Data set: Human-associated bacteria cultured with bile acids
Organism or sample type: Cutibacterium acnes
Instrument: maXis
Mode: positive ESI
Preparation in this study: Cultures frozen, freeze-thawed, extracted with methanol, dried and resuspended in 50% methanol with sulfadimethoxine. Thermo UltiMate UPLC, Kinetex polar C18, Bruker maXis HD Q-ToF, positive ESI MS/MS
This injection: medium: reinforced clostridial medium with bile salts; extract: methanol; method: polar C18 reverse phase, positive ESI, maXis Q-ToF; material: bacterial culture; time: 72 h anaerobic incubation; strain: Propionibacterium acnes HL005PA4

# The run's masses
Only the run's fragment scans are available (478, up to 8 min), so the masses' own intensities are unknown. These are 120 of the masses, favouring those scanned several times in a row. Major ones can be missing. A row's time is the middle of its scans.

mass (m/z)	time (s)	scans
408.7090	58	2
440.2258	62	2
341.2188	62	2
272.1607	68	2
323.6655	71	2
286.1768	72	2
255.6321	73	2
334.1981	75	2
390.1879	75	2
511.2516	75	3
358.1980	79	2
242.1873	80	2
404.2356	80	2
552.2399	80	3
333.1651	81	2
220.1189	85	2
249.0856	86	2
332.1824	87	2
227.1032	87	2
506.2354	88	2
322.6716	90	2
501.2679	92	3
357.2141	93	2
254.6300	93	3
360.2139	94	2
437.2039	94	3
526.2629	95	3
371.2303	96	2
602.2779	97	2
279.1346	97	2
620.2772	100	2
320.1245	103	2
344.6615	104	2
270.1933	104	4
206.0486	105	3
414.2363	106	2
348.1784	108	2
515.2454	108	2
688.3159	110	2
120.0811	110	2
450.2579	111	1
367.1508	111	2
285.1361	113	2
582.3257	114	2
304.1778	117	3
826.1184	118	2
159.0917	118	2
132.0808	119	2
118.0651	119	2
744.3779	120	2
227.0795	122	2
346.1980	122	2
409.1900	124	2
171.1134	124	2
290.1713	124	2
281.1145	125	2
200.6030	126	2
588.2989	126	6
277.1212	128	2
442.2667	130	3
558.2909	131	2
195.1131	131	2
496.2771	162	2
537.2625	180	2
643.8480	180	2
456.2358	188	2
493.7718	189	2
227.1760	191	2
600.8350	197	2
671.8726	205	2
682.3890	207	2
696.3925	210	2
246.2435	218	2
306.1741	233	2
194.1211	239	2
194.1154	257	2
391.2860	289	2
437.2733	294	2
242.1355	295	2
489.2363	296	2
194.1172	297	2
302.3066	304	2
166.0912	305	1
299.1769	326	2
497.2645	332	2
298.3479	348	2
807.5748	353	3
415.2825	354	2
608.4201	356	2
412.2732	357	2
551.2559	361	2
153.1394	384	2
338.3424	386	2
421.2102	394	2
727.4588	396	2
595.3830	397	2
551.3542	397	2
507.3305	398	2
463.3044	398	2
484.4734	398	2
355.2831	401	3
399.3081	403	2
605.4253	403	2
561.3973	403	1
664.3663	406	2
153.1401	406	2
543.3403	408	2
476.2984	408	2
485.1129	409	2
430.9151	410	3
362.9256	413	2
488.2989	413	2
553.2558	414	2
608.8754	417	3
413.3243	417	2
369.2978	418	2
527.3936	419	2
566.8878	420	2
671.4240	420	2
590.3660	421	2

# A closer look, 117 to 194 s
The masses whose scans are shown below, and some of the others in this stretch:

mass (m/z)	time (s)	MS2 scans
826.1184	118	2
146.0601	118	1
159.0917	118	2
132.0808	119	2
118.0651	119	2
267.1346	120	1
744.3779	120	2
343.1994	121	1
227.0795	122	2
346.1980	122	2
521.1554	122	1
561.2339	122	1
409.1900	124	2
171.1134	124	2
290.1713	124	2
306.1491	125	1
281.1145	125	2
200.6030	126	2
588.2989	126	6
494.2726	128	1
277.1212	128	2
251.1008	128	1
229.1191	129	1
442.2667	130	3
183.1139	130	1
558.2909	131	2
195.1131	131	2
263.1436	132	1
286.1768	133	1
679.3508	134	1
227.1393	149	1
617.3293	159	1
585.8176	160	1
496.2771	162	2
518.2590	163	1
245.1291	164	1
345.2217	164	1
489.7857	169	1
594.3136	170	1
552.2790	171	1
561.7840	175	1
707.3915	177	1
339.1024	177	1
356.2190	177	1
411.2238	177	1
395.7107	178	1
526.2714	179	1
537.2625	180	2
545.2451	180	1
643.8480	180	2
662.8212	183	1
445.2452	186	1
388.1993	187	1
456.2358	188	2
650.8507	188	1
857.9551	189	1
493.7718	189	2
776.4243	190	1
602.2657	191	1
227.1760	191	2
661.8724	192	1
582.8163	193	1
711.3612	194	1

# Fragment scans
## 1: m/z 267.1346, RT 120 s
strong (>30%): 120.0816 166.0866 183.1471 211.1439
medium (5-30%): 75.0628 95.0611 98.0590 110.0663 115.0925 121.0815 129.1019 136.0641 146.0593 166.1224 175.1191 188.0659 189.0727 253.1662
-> C13H19N2O4+; most likely C13H18N2O4 as [M+H]+. No structure assigned. Confidence 0.88. Class: Carboxylic acids and derivatives. A better scan would help confirm this.
Assigned peaks:
95.0611 C5H7N2+ loss of C8H12O4
120.0816 C8H10N+ loss of C5H9NO4
129.1019 C6H13N2O+ loss of C7H6O3
136.0641 C7H8N2O+•
146.0593 C9H8NO+ loss of C4H11NO3
166.0866 C9H12NO2+ loss of C4H7NO2
166.1224 C10H16NO+ loss of C3H3NO3
211.1439 C11H19N2O2+ loss of C2O2

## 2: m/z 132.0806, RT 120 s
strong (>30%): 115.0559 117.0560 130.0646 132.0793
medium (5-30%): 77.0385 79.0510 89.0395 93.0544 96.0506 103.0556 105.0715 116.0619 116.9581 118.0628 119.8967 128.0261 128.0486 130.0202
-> The ion is C9H10N+. May be an in-source fragment.

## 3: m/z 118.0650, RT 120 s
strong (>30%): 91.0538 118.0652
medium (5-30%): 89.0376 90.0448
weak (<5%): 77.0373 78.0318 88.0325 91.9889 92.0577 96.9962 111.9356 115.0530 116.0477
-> The ion is C8H8N+. A better scan would help confirm this. Confidence 0.98.
Assigned peaks:
89.0376 C7H5+ loss of CH3N
91.0538 C7H7+ loss of HCN
118.0652 C8H8N+ (precursor)

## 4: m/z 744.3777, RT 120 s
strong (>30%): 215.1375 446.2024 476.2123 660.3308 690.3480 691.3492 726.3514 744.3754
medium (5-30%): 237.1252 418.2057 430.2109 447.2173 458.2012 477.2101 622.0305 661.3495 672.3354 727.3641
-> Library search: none. No confident formula. Losses from the precursor: 3 H2O to 690.3480.

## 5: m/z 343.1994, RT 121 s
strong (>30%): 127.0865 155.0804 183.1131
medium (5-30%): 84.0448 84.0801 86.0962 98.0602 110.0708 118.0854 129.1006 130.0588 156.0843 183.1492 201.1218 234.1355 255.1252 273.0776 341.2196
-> Best ion formula, uncertain: C15H27N4O5+. A better scan would help confirm this. Confidence 0.75.
Assigned peaks:
84.0448 C4H6NO+
84.0801 C5H10N+
86.0962 C5H12N+
98.0602 C5H8NO+
110.0708 C5H8N3+
118.0854 C5H12NO2+
127.0865 C6H11N2O+
183.1131 C9H15N2O2+ loss of C6H12N2O3
183.1492 C10H19N2O+ loss of C5H8N2O4
255.1252 C14H15N4O+

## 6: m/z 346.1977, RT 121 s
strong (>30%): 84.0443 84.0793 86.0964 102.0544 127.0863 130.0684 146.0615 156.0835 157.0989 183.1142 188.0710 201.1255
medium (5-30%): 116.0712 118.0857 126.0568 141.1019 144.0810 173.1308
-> C15H28N3O6+; most likely C15H27N3O6 as [M+H]+. No structure assigned. Confidence 0.94.
Assigned peaks:
84.0443 C4H6NO+
86.0964 C5H12N+
102.0544 C4H8NO2+
116.0712 C5H10NO2+
118.0857 C5H12NO2+
127.0863 C6H11N2O+
141.1019 C7H13N2O+
144.0810 C10H10N+
188.0710 C11H10NO2+
201.1255 C12H15N3+•

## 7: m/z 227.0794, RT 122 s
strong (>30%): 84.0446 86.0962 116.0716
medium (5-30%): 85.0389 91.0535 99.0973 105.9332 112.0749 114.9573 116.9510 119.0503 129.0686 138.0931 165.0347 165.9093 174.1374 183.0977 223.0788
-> The ion is C11H12N2NaO2+. Another ion of the same compound would help confirm this.

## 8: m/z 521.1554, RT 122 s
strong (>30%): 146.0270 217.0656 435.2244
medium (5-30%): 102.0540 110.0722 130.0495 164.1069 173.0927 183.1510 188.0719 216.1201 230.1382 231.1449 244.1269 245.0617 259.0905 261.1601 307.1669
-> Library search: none. No confident formula. Fragments with one fitting formula: 130.0495 C5H8NO3+, 102.0540 C4H8NO2+.

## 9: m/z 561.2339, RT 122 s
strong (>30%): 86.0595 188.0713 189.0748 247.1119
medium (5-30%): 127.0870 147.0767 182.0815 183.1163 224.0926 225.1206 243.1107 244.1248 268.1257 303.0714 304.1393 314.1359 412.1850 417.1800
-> [M+NH4]+ of C23H34N3O10P; a weak lead is phosphoramidon, CC(C)CC(NP(=O)(O)OC1OC(C)C(O)C(O)C1O)C(=O)NC(Cc1c[nH]c2ccccc12)C(=O)O or something close to it. A better scan would help confirm this. Confidence 0.51.
Assigned peaks:
86.0595 C4H8NO+
127.0870 C6H11N2O+
147.0767 C5H11N2O3+
182.0815 C9H12NO3+
183.1163 C14H15+
188.0713 C11H10NO2+
224.0926 C11H14NO4+
243.1107 C7H20N2O5P+
304.1393 C13H22NO7+
417.1800 C18H30N2O7P+ loss of C5H8N2O3

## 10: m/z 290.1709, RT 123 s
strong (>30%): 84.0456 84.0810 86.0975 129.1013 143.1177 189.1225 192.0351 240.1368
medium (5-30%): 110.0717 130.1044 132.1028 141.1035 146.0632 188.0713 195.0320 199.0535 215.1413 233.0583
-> The ion is C12H24N3O5+. A better scan would help confirm this.

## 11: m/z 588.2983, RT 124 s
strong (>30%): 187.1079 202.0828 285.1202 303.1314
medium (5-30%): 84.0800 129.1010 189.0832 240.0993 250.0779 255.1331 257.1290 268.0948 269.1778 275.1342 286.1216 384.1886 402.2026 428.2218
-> Best ion formula, uncertain: C24H42N7O10+. A better scan would help confirm this. Confidence 0.58.
Assigned peaks:
84.0800 C5H10N+
187.1079 C8H15N2O3+
250.0779 C6H12N5O6+
255.1331 C12H19N2O4+
257.1290 C15H17N2O2+
268.0948 C12H10N7O+
269.1778 C18H23NO+•
275.1342 C10H19N4O5+
285.1202 C11H17N4O5+
402.2026 C21H28N3O5+

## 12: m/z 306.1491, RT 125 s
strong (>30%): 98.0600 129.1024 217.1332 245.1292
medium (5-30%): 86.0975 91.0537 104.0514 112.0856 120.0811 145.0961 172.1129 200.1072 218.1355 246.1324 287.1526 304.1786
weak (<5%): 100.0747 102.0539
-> Best ion formula, uncertain: C12H24N3O4S+. A better scan would help confirm this. Some main peaks are unassigned, so the spectrum may be mixed.

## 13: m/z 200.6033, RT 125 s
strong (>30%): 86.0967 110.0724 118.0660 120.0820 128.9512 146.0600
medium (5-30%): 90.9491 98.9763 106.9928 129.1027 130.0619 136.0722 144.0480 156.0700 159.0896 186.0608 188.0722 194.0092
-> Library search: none. No confident formula.

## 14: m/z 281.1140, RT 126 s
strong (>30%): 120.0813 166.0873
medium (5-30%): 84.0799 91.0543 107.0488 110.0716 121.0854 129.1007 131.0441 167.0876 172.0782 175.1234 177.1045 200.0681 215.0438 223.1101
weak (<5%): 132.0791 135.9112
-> [M+H]+ of C13H16N2O5; a weak lead is Asp-Phe, NC(CC(=O)O)C(=O)NC(Cc1ccccc1)C(=O)O or something close to it. Confidence 0.56. Class: Carboxylic acids and derivatives.
Assigned peaks:
84.0799 C5H10N+ loss of C8H7NO5
91.0543 C7H7+ loss of C6H10N2O5
107.0488 C7H7O+ loss of C6H10N2O4
120.0813 C8H10N+ loss of C5H7NO5
175.1234 C11H15N2+ loss of C2H2O5
200.0681 C9H12O5+•
215.0438 C11H7N2O3+
Candidates for C13H16N2O5 [M+H]+, with the chance of each:
Asp-Phe, NC(CC(=O)O)C(=O)NC(Cc1ccccc1)C(=O)O: 36%
beta-aspartyl-phenylalanine, NC(CC(=O)NC(Cc1ccccc1)C(=O)O)C(=O)O: 12%
H-phe-asp-oh, NC(Cc1ccccc1)C(=O)NC(CC(=O)O)C(=O)O: 9%
O=C(O)NCCC(=O)NC(Cc1ccccc1)C(=O)O (in silico): 3%
none of these: 40%

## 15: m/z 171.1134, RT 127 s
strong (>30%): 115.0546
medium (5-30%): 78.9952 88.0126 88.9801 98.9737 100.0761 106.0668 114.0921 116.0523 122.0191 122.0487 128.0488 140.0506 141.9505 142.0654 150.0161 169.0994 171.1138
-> The ion is C8H15N2O2+. A better scan would help confirm this. Some main peaks are unassigned, so the spectrum may be mixed.

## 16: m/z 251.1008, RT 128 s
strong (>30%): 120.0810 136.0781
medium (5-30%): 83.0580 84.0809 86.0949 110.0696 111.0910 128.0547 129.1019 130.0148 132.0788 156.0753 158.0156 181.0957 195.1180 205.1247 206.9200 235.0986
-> C10H16N2NaO4+; most likely C10H16N2O4 as [M+Na]+. No structure assigned. Confidence 0.73. Class: Carboxylic acids and derivatives. Another ion of the same compound would help confirm this.
Assigned peaks:
83.0580 C2H8N2Na+ loss of C8H8O4
84.0809 C5H10N+ loss of C5H6NNaO4
111.0910 C6H11N2+ loss of C4H5NaO4
120.0810 C8H10N+ loss of C2H6NNaO4
129.1019 C6H13N2O+ loss of C4H3NaO3
132.0788 C7H11NNa+ loss of C3H5NO4
181.0957 C7H14N2NaO2+ loss of C3H2O2

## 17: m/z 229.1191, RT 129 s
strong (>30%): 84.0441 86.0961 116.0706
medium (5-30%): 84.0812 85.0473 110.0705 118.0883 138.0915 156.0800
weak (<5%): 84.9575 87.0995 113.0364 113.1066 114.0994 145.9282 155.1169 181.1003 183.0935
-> Comes out with scan 16, and together they fit one molecule, C10H16N2O4, as [M+Na]+ there and [M+H]+ here. That would make the ion C10H17N2O4+.
Assigned peaks:
84.0441 C4H6NO+ loss of C6H11NO3
84.0812 C5H10N+ loss of C5H7NO4
86.0961 C5H12N+ loss of C5H5NO4
116.0706 C5H10NO2+ loss of C5H7NO2
138.0915 C8H12NO+ loss of C2H5NO3

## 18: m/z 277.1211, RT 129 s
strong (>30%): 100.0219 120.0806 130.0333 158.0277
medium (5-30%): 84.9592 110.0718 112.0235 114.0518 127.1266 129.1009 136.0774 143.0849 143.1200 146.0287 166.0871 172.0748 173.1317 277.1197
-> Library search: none. No confident formula. Fragments with one fitting formula: 173.1317 C13H17+, 166.0871 C9H12NO2+, 143.0849 C11H11+, 120.0806 C8H10N+.

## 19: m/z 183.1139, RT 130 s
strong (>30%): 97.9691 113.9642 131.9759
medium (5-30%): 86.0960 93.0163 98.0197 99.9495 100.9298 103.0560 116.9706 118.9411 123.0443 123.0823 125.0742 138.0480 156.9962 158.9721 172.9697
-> Best ion formula, uncertain: C9H15N2O2+. A better scan would help confirm this. Some main peaks are unassigned, so the spectrum may be mixed.

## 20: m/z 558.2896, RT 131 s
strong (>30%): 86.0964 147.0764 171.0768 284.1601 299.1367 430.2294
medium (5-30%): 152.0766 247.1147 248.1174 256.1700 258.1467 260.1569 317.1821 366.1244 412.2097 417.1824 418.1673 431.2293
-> C23H40N7O9+; most likely C23H39N7O9 as [M+H]+. No structure assigned. Confidence 0.90. Class: Carboxylic acids and derivatives. A better scan would help confirm this.
Assigned peaks:
86.0964 C5H12N+
147.0764 C5H11N2O3+
171.0768 C7H11N2O3+
247.1147 C7H15N6O4+
248.1174 C16H14N3+
256.1700 C17H22NO+
258.1467 C12H16N7+
317.1821 C13H25N4O5+
366.1244 C11H20N5O9+ loss of C12H20N2
418.1673 C14H24N7O8+ loss of C9H16O
430.2294 C18H32N5O7+ loss of C5H8N2O2

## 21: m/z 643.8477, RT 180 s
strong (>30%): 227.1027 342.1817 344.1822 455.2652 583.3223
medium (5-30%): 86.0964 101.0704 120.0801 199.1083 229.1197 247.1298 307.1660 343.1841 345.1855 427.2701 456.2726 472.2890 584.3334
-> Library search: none. No confident formula. Fragments with one fitting formula: 120.0801 C8H10N+, 101.0704 C4H9N2O+, 86.0964 C5H12N+.

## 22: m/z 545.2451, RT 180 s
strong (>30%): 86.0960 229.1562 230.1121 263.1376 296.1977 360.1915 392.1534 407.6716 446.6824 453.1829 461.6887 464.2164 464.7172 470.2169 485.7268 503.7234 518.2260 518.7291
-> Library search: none. No confident formula. Fragments with one fitting formula: 86.0960 C5H12N+.

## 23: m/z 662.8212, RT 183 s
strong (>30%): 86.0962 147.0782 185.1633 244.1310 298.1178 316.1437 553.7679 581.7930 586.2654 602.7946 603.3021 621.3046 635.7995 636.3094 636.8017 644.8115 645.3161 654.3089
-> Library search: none. No confident formula. Losses from the precursor: H2O to 644.8115. Fragments with one fitting formula: 86.0962 C5H12N+.

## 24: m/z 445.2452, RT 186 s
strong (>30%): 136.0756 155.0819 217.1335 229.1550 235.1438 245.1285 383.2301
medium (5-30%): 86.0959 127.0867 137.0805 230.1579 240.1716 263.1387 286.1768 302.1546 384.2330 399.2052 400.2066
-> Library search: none. Candidate ion formulas, none certain: C23H33N4O5+ 0.13. Fragments with one fitting formula: 127.0867 C6H11N2O+, 86.0959 C5H12N+.

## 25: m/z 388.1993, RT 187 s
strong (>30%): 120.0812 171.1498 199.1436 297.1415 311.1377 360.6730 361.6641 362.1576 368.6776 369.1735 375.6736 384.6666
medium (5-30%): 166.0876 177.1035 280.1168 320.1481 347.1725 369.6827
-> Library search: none. No confident formula. Fragments with one fitting formula: 171.1498 C9H19N2O+, 120.0812 C8H10N+.

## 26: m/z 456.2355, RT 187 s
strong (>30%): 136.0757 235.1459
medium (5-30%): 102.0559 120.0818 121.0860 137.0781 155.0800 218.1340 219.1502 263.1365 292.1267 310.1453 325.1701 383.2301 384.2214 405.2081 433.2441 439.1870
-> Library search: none. No confident formula. Fragments with one fitting formula: 121.0860 C5H13O3+, 102.0559 C4H8NO2+.

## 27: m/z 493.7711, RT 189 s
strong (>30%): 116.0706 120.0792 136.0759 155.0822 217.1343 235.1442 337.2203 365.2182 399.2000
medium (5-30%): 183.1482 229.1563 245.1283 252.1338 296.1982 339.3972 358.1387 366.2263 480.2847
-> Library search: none. No confident formula. Fragments with one fitting formula: 136.0759 C8H10NO+, 116.0706 C5H10NO2+.

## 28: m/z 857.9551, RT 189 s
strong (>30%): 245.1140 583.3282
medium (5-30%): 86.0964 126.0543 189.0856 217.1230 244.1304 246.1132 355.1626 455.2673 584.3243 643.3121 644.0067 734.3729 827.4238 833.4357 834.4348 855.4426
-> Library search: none. No confident formula. Fragments with one fitting formula: 86.0964 C5H12N+.

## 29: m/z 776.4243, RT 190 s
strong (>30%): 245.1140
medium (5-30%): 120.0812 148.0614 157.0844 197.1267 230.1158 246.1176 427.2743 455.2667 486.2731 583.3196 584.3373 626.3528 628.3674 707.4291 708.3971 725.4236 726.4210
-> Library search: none. No confident formula. Fragments with one fitting formula: 120.0812 C8H10N+.

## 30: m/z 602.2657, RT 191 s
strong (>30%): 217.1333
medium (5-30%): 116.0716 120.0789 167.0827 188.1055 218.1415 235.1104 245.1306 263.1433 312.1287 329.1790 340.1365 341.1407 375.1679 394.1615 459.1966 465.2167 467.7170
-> C29H40N5O7S+; most likely C29H39N5O7S as [M+H]+. No structure assigned. A better scan would help confirm this. Confidence 0.88.
Assigned peaks:
188.1055 C10H12N4+•
217.1333 C13H17N2O+
218.1415 C13H18N2O+•
340.1365 C20H22NO2S+
459.1966 C24H31N2O5S+ loss of C5H9N3O2
465.2167 C22H33N4O5S+ loss of C7H7NO2
Candidates for C29H39N5O7S [M+H]+, with the chance of each:
CSCCC(NC(=O)C1CCC(=O)N1)C(=O)N1CCCC1C(=O)NC(Cc1ccccc1)C(=O)N1CCCC1C(=O)O (in silico): 18%
none of these: 82%

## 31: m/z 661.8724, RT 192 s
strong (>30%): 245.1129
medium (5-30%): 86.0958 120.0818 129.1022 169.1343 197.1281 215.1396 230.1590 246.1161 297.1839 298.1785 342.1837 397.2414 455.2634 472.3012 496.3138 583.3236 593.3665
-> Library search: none. No confident formula. Fragments with one fitting formula: 169.1343 C9H17N2O+, 86.0958 C5H12N+.

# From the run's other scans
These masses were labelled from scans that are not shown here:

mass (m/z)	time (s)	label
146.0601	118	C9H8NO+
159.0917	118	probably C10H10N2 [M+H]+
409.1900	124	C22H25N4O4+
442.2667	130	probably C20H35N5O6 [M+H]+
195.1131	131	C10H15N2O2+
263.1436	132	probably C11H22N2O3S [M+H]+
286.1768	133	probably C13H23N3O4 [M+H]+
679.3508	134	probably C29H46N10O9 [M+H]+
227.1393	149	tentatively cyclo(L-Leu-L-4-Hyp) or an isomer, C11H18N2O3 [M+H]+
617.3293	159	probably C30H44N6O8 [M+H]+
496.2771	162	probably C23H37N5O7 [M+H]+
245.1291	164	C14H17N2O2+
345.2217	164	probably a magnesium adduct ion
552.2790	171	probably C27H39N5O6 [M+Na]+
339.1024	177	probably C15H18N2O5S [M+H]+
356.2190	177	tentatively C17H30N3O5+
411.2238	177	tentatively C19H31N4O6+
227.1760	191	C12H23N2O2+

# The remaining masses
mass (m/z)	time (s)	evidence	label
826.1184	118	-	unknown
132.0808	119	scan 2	probably C9H10N+
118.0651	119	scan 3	probably C8H8N+
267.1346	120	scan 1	probably C13H18N2O4 [M+H]+
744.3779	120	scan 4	unknown
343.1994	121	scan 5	tentatively C15H27N4O5+
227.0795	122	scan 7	probably C11H12N2NaO2+
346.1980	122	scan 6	probably C15H27N3O6 [M+H]+
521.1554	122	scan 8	unknown
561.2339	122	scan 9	tentatively phosphoramidon or an isomer, C23H34N3O10P [M+NH4]+
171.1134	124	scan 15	probably C8H15N2O2+ (the spectrum may be mixed)
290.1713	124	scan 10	probably C12H24N3O5+
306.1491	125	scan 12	tentatively C12H24N3O4S+ (the spectrum may be mixed)
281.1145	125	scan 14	tentatively Asp-Phe or an isomer, C13H16N2O5 [M+H]+
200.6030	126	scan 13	unknown
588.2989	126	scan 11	tentatively C24H42N7O10+
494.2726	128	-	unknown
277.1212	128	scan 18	unknown
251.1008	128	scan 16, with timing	probably [M+Na]+ of the molecule that gives 229.1191 (C10H16N2O4)
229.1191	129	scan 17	probably C10H16N2O4 [M+H]+
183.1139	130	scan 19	tentatively C9H15N2O2+ (the spectrum may be mixed)
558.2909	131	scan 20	probably C23H39N7O9 [M+H]+
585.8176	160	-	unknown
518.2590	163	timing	probably [M+Na]+ of the molecule that gives 496.2771 (C23H37N5O7)
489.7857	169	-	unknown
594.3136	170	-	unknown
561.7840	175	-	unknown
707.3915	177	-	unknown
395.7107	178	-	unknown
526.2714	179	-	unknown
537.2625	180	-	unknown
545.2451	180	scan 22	unknown
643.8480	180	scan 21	unknown
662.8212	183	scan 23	unknown
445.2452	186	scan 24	unknown
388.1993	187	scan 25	unknown
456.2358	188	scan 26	unknown
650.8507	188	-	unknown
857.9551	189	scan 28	unknown
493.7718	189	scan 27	unknown
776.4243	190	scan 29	unknown
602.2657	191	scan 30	probably C29H39N5O7S [M+H]+
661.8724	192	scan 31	unknown
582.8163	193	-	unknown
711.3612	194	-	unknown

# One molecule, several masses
- At 129 s, 2 masses probably come from one molecule, C10H16N2O4: 229.1191 [M+H]+ and 251.1008 [M+Na]+.
- At 162 s, 2 masses probably come from one molecule, C23H37N5O7: 496.2771 [M+H]+ and 518.2590 [M+Na]+.